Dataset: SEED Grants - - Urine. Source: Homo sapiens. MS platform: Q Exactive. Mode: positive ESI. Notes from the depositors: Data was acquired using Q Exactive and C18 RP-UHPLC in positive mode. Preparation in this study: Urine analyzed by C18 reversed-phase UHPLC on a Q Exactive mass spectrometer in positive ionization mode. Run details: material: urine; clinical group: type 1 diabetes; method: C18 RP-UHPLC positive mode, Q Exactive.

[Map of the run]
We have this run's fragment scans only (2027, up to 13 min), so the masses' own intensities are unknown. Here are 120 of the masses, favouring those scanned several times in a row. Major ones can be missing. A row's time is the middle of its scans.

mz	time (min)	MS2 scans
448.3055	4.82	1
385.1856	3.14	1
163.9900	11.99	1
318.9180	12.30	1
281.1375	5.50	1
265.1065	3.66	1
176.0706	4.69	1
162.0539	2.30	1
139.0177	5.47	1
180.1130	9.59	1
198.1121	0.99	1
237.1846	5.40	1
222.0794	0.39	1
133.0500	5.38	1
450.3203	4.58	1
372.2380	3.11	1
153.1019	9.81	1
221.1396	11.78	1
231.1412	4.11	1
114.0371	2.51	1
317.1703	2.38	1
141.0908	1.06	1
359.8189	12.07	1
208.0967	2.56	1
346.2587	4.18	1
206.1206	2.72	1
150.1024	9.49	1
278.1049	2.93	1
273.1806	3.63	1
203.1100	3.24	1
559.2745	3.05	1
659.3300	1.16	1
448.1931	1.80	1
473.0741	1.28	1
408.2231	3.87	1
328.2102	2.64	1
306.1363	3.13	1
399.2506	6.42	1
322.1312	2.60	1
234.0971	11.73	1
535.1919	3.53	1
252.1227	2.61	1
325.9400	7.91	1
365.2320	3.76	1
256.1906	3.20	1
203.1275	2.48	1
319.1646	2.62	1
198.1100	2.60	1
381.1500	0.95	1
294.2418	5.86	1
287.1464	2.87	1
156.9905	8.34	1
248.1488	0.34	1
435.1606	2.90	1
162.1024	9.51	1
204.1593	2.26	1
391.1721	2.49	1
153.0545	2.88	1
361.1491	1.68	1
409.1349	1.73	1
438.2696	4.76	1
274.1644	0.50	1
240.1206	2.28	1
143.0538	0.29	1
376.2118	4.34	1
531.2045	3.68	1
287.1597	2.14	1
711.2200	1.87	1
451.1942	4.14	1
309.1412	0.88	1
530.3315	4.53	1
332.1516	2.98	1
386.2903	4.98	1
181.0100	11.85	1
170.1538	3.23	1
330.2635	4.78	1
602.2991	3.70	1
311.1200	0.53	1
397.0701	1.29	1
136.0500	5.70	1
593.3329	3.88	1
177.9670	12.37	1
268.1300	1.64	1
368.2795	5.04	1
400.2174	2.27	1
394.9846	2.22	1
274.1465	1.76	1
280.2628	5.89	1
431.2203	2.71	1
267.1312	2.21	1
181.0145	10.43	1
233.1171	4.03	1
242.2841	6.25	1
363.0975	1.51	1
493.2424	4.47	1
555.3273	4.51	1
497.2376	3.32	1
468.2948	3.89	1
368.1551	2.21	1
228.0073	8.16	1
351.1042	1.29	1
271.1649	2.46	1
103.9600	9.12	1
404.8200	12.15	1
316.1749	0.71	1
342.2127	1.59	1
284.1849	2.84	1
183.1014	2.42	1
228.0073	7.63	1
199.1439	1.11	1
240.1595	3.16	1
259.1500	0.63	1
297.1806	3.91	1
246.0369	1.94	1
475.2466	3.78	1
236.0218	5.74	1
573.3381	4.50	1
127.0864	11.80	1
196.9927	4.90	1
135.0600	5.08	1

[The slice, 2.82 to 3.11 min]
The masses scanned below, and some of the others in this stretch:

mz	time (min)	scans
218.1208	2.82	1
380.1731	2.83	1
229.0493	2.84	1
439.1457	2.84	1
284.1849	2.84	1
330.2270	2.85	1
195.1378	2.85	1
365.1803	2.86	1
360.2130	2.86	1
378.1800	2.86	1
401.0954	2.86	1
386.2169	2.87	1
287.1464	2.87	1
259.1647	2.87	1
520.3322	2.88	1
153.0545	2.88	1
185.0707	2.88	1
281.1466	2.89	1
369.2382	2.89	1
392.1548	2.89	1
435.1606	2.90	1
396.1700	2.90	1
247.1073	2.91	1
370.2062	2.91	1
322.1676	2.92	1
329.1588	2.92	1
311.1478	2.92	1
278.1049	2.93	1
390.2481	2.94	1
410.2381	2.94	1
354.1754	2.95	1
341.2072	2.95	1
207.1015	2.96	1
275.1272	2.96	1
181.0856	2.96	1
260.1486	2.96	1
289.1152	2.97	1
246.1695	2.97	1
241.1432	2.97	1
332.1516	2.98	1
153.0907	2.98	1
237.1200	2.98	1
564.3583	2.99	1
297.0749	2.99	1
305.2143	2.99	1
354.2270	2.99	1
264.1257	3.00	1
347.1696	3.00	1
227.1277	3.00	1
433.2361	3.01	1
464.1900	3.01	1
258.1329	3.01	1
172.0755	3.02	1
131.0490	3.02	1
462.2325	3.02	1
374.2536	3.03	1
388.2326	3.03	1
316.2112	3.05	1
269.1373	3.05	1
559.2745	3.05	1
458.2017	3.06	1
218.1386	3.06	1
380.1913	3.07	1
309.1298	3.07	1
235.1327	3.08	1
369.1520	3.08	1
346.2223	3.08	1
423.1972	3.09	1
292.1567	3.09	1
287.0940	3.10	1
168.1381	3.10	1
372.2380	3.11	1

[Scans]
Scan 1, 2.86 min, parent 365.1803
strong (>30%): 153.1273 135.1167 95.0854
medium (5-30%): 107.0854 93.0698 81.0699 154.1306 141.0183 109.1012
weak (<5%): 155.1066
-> Likely formula C16H28O9 ([M+H]+, ion C16H29O9+). Confidence 0.90.
Assigned peaks: 153.1273 C10H17O+ | 141.0183 C6H5O4+ | 135.1167 C10H15+ | 109.1012 C8H13+ | 107.0854 C8H11+ | 95.0854 C7H11+ | 93.0698 C7H9+ | 81.0699 C6H9+

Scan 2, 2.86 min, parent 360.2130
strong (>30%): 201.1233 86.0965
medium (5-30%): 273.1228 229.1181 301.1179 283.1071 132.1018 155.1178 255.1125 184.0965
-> Tentatively Asp-Ile-Ile, CCC(C)C(NC(=O)C(NC(=O)C(N)CC(=O)O)C(C)CC)C(=O)O or a related isomer (C16H29N3O6, [M+H]+). Confidence 0.51.
Assigned peaks: 229.1181 C10H17N2O4+ | 201.1233 C9H17N2O3+ | 184.0965 C9H14NO3+ | 155.1178 C8H15N2O+ | 132.1018 C6H14NO2+ | 86.0965 C5H12N+

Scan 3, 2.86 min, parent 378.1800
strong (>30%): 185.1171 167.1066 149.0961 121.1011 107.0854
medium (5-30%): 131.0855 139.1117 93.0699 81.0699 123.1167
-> Fragments with one fitting formula: 149.0961 C10H13O+, 139.1117 C9H15O+, 131.0855 C10H11+, 123.1167 C9H15+, 121.1011 C9H13+, 107.0854 C8H11+, 93.0699 C7H9+, 81.0699 C6H9+. Tentative formulas, best first: C22H24N3O3+, score 0.18. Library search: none.

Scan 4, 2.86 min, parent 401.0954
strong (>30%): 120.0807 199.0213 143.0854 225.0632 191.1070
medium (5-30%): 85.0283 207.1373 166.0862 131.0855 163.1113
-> Losses from the precursor: C6H8O6 to 225.0632. Fragments with one fitting formula: 143.0854 C11H11+, 131.0855 C10H11+, 120.0807 C8H10N+, 85.0283 C4H5O2+. Formula: undetermined. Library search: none.

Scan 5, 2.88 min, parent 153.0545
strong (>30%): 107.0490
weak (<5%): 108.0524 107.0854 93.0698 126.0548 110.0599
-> Likely formula C8H8O3 ([M+H]+, ion C8H9O3+). Confidence 0.80.
Assigned peaks: 107.0490 C7H7O+
Ranked candidates for C8H8O3 [M+H]+: 4-hydroxyphenylacetic acid, O=C(O)Cc1ccc(O)cc1, p=23% | 3-Hydroxyphenylacetic acid, O=C(O)Cc1cccc(O)c1, p=7% | 2,4'-dihydroxyacetophenone, O=C(CO)c1ccc(O)cc1, p=4% | not listed, p=66%

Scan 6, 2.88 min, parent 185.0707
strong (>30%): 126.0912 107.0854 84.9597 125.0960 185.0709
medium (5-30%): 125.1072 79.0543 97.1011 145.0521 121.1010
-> Fragments with one fitting formula: 125.0960 C8H13O+, 121.1010 C9H13+, 107.0854 C8H11+, 97.1011 C7H13+, 79.0543 C6H7+. Formula: undetermined. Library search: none.

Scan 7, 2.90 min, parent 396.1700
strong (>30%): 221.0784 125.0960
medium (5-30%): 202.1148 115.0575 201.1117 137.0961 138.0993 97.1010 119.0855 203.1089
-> Tentative composition C16H30NO8S+. This scan alone may not settle the call.

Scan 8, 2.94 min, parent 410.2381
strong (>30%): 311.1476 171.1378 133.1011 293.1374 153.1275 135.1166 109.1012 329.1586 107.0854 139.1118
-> Tentative formulas, best first: C18H36NO9+, score 0.84. The first would be C18H32O9 as [M+NH4]+. Assuming C18H36NO9+: peaks explained: 329.1586 C16H25O7+, 311.1476 C16H23O6+, 293.1374 C16H21O5+, 171.1378 C10H19O2+, 153.1275 C10H17O+, 139.1118 C9H15O+, 135.1166 C10H15+, 133.1011 C10H13+, 109.1012 C8H13+, 107.0854 C8H11+. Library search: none.

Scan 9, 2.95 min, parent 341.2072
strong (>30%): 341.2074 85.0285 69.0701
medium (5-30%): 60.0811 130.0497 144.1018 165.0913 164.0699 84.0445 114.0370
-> Tentative composition C17H29N2O5+. This scan alone may not settle the call. Confidence 0.72.
Assigned peaks: 341.2074 C17H29N2O5+ (precursor) | 165.0913 C10H13O2+ | 164.0699 C9H10NO2+ | 144.1018 C7H14NO2+ | 130.0497 C5H8NO3+ | 85.0285 C4H5O2+ | 84.0445 C4H6NO+ | 69.0701 C5H9+ | 60.0811 C3H10N+

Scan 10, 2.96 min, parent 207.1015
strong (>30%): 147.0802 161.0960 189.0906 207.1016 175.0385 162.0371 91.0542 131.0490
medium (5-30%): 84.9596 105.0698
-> Composition C12H15O3+; not identified further. Confidence 1.00.
Assigned peaks: 207.1016 C12H15O3+ (precursor) | 189.0906 C12H13O2+ | 161.0960 C11H13O+ | 147.0802 C10H11O+ | 131.0490 C9H7O+ | 105.0698 C8H9+ | 91.0542 C7H7+

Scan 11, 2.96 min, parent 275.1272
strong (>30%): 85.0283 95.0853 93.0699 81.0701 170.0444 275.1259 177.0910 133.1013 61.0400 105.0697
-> Level 4: C16H19O4+.
Assigned peaks: 275.1259 C16H19O4+ (precursor) | 177.0910 C11H13O2+ | 133.1013 C10H13+ | 105.0697 C8H9+ | 95.0853 C7H11+ | 93.0699 C7H9+ | 85.0283 C4H5O2+ | 81.0701 C6H9+

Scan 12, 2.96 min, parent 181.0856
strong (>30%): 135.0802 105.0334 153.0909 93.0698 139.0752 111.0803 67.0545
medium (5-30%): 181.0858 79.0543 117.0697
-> Composition C10H13O3+; not identified further. Confidence 1.00.
Assigned peaks: 181.0858 C10H13O3+ (precursor) | 153.0909 C9H13O2+ | 139.0752 C8H11O2+ | 135.0802 C9H11O+ | 117.0697 C9H9+ | 111.0803 C7H11O+ | 105.0334 C7H5O+ | 93.0698 C7H9+ | 79.0543 C6H7+ | 67.0545 C5H7+

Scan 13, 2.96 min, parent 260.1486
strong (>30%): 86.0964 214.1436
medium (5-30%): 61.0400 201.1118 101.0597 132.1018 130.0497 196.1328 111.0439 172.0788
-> Likely formula C12H21NO5 ([M+H]+, ion C12H22NO5+). Confidence 0.99. Class: Carboxylic acids and derivatives.
Assigned peaks: 214.1436 C11H20NO3+ | 201.1118 C10H17O4+ | 196.1328 C11H18NO2+ | 132.1018 C6H14NO2+ | 130.0497 C5H8NO3+ | 111.0439 C6H7O2+ | 101.0597 C5H9O2+ | 86.0964 C5H12N+
Ranked candidates for C12H21NO5 [M+H]+: 6-[(1-carboxy-3-methylbutyl)amino]-6-oxohexanoic acid, CC(C)CC(NC(=O)CCCCC(=O)O)C(=O)O (in silico), p=5% | CCC(C)C(NC(=O)CCCCC(=O)O)C(=O)O (in silico), p=5% | not listed, p=90%

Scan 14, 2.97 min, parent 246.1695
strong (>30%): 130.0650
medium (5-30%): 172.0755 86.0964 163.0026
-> Tentative composition C12H24NO4+. This scan alone may not settle the call. Confidence 0.75.
Assigned peaks: 130.0650 C9H8N+ | 86.0964 C5H12N+

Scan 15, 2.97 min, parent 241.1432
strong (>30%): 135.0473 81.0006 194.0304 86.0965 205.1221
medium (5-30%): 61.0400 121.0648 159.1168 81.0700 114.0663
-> Losses from the precursor: 2 H2O to 205.1221. Fragments with one fitting formula: 121.0648 C8H9O+, 86.0965 C5H12N+, 81.0700 C6H9+. Formula: undetermined. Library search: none.

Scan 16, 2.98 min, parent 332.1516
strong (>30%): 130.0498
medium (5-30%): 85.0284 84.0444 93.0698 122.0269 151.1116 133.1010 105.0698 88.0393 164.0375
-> Likely formula C15H25NO5S ([M+H]+, ion C15H26NO5S+). Confidence 0.94. Class: Carboxylic acids and derivatives.
Assigned peaks: 164.0375 C5H10NO3S+ | 151.1116 C10H15O+ | 133.1010 C10H13+ | 130.0498 C5H8NO3+ | 122.0269 C3H8NO2S+ | 105.0698 C8H9+ | 93.0698 C7H9+ | 88.0393 C3H6NO2+ | 85.0284 C4H5O2+ | 84.0444 C4H6NO+

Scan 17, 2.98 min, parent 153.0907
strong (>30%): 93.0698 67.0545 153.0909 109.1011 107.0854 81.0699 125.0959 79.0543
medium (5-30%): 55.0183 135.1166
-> Composition C9H13O2+; not identified further. Confidence 1.00.
Assigned peaks: 153.0909 C9H13O2+ (precursor) | 125.0959 C8H13O+ | 109.1011 C8H13+ | 107.0854 C8H11+ | 93.0698 C7H9+ | 81.0699 C6H9+ | 79.0543 C6H7+ | 67.0545 C5H7+ | 55.0183 C3H3O+

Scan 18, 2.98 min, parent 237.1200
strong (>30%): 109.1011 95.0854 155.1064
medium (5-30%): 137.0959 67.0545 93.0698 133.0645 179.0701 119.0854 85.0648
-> Fragments with one fitting formula: 137.0959 C9H13O+, 109.1011 C8H13+, 95.0854 C7H11+, 93.0698 C7H9+, 85.0648 C5H9O+, 67.0545 C5H7+. Formula: undetermined. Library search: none.

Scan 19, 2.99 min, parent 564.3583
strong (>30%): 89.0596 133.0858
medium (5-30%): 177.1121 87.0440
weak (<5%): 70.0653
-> Tentative: dodecaethylene glycol (C24H50O13, [M+NH4]+), OCCOCCOCCOCCOCCOCCOCCOCCOCCOCCOCCOCCO, or a close isomer. Compound class: Organic oxygen compounds > Organooxygen compounds.
Assigned peaks: 177.1121 C8H17O4+ | 133.0858 C6H13O3+ | 89.0596 C4H9O2+ | 87.0440 C4H7O2+

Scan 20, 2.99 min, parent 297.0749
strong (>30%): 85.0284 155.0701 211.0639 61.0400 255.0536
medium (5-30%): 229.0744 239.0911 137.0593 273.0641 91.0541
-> Fragments with one fitting formula: 155.0701 C8H11O3+, 91.0541 C7H7+, 85.0284 C4H5O2+. Tentative formulas, best first: C9H17N2O7S+, score 0.25. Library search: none.

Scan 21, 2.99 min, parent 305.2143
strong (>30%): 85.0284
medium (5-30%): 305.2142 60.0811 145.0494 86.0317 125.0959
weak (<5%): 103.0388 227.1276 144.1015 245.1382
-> A weak lead: CAR 8:0;O, C15H29NO5, [M+H]+. What was isolated is the M+1 isotope of that ion. Confidence 0.58.

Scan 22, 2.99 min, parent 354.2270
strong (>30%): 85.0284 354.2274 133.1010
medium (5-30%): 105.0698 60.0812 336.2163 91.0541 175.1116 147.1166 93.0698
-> [M+H]+ of CAR 12:3;O, C19H31NO5 (rule-based lipid annotation).
Assigned peaks: 354.2274 C19H32NO5+ (precursor) | 336.2163 C19H30NO4+ | 175.1116 C12H15O+ | 147.1166 C11H15+ | 133.1010 C10H13+ | 105.0698 C8H9+ | 93.0698 C7H9+ | 91.0541 C7H7+ | 85.0284 C4H5O2+ | 60.0812 C3H10N+

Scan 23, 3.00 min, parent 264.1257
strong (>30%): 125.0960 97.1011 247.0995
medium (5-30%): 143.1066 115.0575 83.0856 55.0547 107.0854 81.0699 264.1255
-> Composition C11H22NO4S+; not identified further. Confidence 1.00. Class: Carboxylic acids and derivatives.
Assigned peaks: 264.1255 C11H22NO4S+ (precursor) | 247.0995 C11H19O4S+ | 143.1066 C8H15O2+ | 125.0960 C8H13O+ | 115.0575 C6H11S+ | 107.0854 C8H11+ | 97.1011 C7H13+ | 83.0856 C6H11+ | 81.0699 C6H9+ | 55.0547 C4H7+

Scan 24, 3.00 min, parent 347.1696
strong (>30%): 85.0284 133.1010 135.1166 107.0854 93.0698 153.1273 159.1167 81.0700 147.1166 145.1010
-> Composition C16H27O8+; not identified further. Confidence 0.93.
Assigned peaks: 159.1167 C12H15+ | 153.1273 C10H17O+ | 147.1166 C11H15+ | 145.1010 C11H13+ | 135.1166 C10H15+ | 133.1010 C10H13+ | 107.0854 C8H11+ | 93.0698 C7H9+ | 85.0284 C4H5O2+ | 81.0700 C6H9+

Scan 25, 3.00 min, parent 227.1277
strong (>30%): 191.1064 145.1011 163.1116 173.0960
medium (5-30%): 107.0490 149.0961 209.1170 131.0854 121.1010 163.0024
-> Likely formula C12H18O4 ([M+H]+, ion C12H19O4+). Confidence 0.90.
Assigned peaks: 209.1170 C12H17O3+ | 191.1064 C12H15O2+ | 173.0960 C12H13O+ | 163.1116 C11H15O+ | 149.0961 C10H13O+ | 145.1011 C11H13+ | 131.0854 C10H11+ | 121.1010 C9H13+ | 107.0490 C7H7O+

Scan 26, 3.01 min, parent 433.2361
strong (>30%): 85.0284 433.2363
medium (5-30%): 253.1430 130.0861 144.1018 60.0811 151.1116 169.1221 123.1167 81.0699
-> Likely formula C20H36N2O6S ([M+H]+, ion C20H37N2O6S+). Confidence 0.93.
Assigned peaks: 433.2363 C20H37N2O6S+ (precursor) | 253.1430 C14H21O4+ | 169.1221 C10H17O2+ | 151.1116 C10H15O+ | 144.1018 C7H14NO2+ | 130.0861 C6H12NO2+ | 123.1167 C9H15+ | 85.0284 C4H5O2+ | 81.0699 C6H9+ | 60.0811 C3H10N+
Ranked candidates for C20H36N2O6S [M+H]+: CCCCCC=CC(CC(=O)OC(CC(=O)[O-])C[N+](C)(C)C)SCC(N)C(=O)O (in silico), p=14% | CCCCCC=CC(CC(=O)OC(CCC(=O)[O-])[N+](C)(C)C)SCC(N)C(=O)O (in silico), p=3% | not listed, p=83%

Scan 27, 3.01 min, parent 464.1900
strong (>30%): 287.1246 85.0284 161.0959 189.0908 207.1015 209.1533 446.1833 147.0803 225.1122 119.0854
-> Fragments with one fitting formula: 119.0854 C9H11+, 85.0284 C4H5O2+. Formula: undetermined. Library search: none.

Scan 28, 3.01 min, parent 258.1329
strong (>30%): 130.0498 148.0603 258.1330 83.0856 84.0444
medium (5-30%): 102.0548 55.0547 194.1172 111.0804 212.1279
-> Tentatively 2-[[(E)-hept-2-enoyl]amino]pentanedioic acid, CCCCC=CC(=O)NC(CCC(=O)O)C(=O)O or a related isomer (C12H19NO5, [M+H]+). Confidence 0.51. Class: Carboxylic acids and derivatives.
Assigned peaks: 258.1330 C12H20NO5+ (precursor) | 212.1279 C11H18NO3+ | 194.1172 C11H16NO2+ | 148.0603 C5H10NO4+ | 130.0498 C5H8NO3+ | 111.0804 C7H11O+ | 102.0548 C4H8NO2+ | 84.0444 C4H6NO+ | 83.0856 C6H11+ | 55.0547 C4H7+
Ranked candidates for C12H19NO5 [M+H]+: 2-[[(E)-hept-2-enoyl]amino]pentanedioic acid, CCCCC=CC(=O)NC(CCC(=O)O)C(=O)O, p=41% | 2-(cyclohexanecarbonylamino)pentanedioic acid, O=C(O)CCC(NC(=O)C1CCCCC1)C(=O)O, p=5% | not listed, p=54%

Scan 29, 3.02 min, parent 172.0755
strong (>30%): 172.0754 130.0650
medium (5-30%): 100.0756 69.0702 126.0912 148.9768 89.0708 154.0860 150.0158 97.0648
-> Composition C11H10NO+; not identified further.

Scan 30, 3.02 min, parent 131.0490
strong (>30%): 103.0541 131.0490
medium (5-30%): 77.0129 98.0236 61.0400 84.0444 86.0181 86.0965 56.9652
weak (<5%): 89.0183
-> Composition C9H7O+; not identified further. Confidence 0.94.
Assigned peaks: 131.0490 C9H7O+ (precursor) | 103.0541 C8H7+
Ranked candidates: Indenone, O=C1C=Cc2ccccc21 as [M+H]+, p=5% | Cinnamic acid, O=C(O)C=Cc1ccccc1 as [M+H-H2O]+, p=5% | not listed, p=90%

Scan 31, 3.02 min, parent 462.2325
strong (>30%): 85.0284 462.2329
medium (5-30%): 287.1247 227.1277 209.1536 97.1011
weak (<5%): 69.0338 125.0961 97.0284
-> Composition C21H36NO10+; not identified further. Confidence 0.99. Class: Fatty Acyls.
Assigned peaks: 462.2329 C21H36NO10+ (precursor) | 227.1277 C12H19O4+ | 209.1536 C13H21O2+ | 97.1011 C7H13+ | 85.0284 C4H5O2+

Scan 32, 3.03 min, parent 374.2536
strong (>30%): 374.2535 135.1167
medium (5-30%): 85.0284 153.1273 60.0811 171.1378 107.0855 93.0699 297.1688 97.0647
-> Level 3: CAR 12:1;O2 | C19H35NO6 | [M+H]+.
Assigned peaks: 374.2535 C19H36NO6+ (precursor) | 297.1688 C16H25O5+ | 171.1378 C10H19O2+ | 153.1273 C10H17O+ | 135.1167 C10H15+ | 107.0855 C8H11+ | 97.0647 C6H9O+ | 93.0699 C7H9+ | 85.0284 C4H5O2+ | 60.0811 C3H10N+

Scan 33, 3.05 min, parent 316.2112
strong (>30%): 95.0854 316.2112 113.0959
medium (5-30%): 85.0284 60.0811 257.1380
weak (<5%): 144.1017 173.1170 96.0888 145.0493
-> Likely formula C16H29NO5 ([M+H]+, ion C16H30NO5+). Confidence 0.90.
Assigned peaks: 316.2112 C16H30NO5+ (precursor) | 257.1380 C13H21O5+ | 144.1017 C7H14NO2+ | 113.0959 C7H13O+ | 95.0854 C7H11+ | 85.0284 C4H5O2+ | 60.0811 C3H10N+

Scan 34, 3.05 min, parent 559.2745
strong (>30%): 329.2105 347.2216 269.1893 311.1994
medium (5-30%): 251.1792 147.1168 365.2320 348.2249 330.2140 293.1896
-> Likely formula C27H42O12 ([M+H]+, ion C27H43O12+). Confidence 0.95. Class: Steroids and steroid derivatives.
Assigned peaks: 365.2320 C21H33O5+ | 347.2216 C21H31O4+ | 329.2105 C21H29O3+ | 293.1896 C21H25O+ | 269.1893 C19H25O+ | 251.1792 C19H23+ | 147.1168 C11H15+

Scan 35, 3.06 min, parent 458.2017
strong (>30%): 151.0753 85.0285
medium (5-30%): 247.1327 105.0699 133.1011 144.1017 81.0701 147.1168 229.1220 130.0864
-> Likely formula C21H28O10 ([M+NH4]+, ion C21H32NO10+). Confidence 0.98. Class: Organooxygen compounds.
Assigned peaks: 247.1327 C15H19O3+ | 229.1220 C15H17O2+ | 151.0753 C9H11O2+ | 147.1168 C11H15+ | 133.1011 C10H13+ | 105.0699 C8H9+ | 85.0285 C4H5O2+ | 81.0701 C6H9+
Ranked candidates for C21H28O10 [M+NH4]+: gamma-CEHC glucuronide, Cc1c(OC2OC(C(=O)O)C(O)C(O)C2O)cc2c(c1C)OC(C)(CCC(=O)O)CC2, p=22% | not listed, p=78%

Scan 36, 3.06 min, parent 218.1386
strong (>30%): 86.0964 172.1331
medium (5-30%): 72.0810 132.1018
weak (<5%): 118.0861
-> Composition C10H20NO4+; not identified further. Confidence 1.00. Class: Carboxylic acids and derivatives. May be an in-source fragment.
Assigned peaks: 172.1331 C9H18NO2+ | 132.1018 C6H14NO2+ | 118.0861 C5H12NO2+ | 86.0964 C5H12N+ | 72.0810 C4H10N+

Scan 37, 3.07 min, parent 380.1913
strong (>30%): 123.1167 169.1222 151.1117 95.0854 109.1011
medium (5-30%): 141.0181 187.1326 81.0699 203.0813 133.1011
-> Likely formula C16H26O9 ([M+NH4]+, ion C16H30NO9+). Confidence 0.97.
Assigned peaks: 187.1326 C10H19O3+ | 169.1222 C10H17O2+ | 151.1117 C10H15O+ | 141.0181 C6H5O4+ | 133.1011 C10H13+ | 123.1167 C9H15+ | 109.1011 C8H13+ | 95.0854 C7H11+ | 81.0699 C6H9+

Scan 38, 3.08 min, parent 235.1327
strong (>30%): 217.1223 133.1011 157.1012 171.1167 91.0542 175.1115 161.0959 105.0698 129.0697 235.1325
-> Losses from the precursor: H2O to 217.1223, C2H4O2 to 175.1115, CH2O2 + H2O to 171.1167. Fragments with one fitting formula: 171.1167 C13H15+, 157.1012 C12H13+, 133.1011 C10H13+, 129.0697 C10H9+, 105.0698 C8H9+, 91.0542 C7H7+. Formula: undetermined. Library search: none.

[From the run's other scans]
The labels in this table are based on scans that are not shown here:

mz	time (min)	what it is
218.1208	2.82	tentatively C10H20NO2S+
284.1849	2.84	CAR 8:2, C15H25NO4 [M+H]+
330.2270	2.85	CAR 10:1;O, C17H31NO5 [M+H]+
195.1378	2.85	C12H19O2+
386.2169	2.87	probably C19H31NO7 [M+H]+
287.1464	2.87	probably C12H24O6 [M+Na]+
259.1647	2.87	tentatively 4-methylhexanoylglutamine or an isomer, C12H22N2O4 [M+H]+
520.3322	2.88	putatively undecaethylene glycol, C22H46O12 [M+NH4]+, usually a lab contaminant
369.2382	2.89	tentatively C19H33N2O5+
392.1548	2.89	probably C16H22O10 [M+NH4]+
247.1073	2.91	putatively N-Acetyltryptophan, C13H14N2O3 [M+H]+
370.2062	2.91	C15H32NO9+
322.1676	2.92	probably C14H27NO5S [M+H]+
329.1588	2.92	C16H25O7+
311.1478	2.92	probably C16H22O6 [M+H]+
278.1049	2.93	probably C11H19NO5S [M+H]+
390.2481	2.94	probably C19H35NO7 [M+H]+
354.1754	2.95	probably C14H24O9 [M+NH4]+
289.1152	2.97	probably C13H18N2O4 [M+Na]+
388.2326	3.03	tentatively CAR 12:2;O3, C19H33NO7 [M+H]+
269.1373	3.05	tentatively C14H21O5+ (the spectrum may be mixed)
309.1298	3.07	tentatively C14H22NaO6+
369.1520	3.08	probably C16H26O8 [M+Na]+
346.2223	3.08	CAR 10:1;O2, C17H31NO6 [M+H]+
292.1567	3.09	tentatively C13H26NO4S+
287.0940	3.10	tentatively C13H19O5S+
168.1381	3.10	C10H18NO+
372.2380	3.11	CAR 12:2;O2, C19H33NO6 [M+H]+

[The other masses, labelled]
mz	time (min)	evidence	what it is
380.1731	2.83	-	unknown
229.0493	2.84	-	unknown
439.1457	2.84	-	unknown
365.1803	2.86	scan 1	probably C16H28O9 [M+H]+
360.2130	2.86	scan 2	tentatively Asp-Ile-Ile or an isomer, C16H29N3O6 [M+H]+
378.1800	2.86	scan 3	unknown
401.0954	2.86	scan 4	unknown
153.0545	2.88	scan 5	probably C8H8O3 [M+H]+
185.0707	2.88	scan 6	unknown
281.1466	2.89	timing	probably [M+Na]+ of the molecule that gives 259.1647 (tentatively 4-methylhexanoylglutamine or an isomer)
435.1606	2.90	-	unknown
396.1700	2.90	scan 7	tentatively C16H30NO8S+
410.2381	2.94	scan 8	unknown
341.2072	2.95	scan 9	tentatively C17H29N2O5+
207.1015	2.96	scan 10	C12H15O3+
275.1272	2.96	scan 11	C16H19O4+
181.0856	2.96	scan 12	C10H13O3+
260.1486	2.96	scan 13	probably C12H21NO5 [M+H]+
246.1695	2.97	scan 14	tentatively C12H24NO4+
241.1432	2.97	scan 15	unknown
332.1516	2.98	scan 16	probably C15H25NO5S [M+H]+
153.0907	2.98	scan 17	C9H13O2+
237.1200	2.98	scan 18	unknown
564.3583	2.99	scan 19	tentatively dodecaethylene glycol or an isomer, C24H50O13 [M+NH4]+, usually a lab contaminant
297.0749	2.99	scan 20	unknown
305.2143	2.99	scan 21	perhaps an isotope peak of C15H30NO5+
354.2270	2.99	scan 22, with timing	CAR 12:3;O, C19H31NO5 [M+H]+, though it may just be [M+H-2H2O]+ of the molecule that gives 390.2481 (C19H35NO7)
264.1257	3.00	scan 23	C11H22NO4S+
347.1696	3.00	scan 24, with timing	probably [M+H]+ of the molecule that gives 369.1520 (C16H26O8)
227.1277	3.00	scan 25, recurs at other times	probably C12H18O4 [M+H]+ (perhaps background, or a peak's tail)
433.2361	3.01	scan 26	probably C20H36N2O6S [M+H]+
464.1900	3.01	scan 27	unknown
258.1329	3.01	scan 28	tentatively 2-[[(E)-hept-2-enoyl]amino]pentanedioic acid or an isomer, C12H19NO5 [M+H]+
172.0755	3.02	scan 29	probably C11H10NO+
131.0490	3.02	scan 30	C9H7O+
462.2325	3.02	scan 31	C21H36NO10+
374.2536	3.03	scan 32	CAR 12:1;O2, C19H35NO6 [M+H]+
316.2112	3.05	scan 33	probably C16H29NO5 [M+H]+
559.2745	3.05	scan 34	probably C27H42O12 [M+H]+
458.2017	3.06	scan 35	probably C21H28O10 [M+NH4]+
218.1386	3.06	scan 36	C10H20NO4+
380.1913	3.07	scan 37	probably C16H26O9 [M+NH4]+
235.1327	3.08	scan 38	unknown
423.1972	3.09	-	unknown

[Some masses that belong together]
- At 2.87 min, 2 masses probably come from one molecule, tentatively 4-methylhexanoylglutamine or an isomer (C12H22N2O4): 259.1647 [M+H]+ and 281.1466 [M+Na]+.
- At 3.08 min, 2 masses probably come from one molecule, C16H26O8: 369.1520 [M+Na]+ and 347.1696 [M+H]+.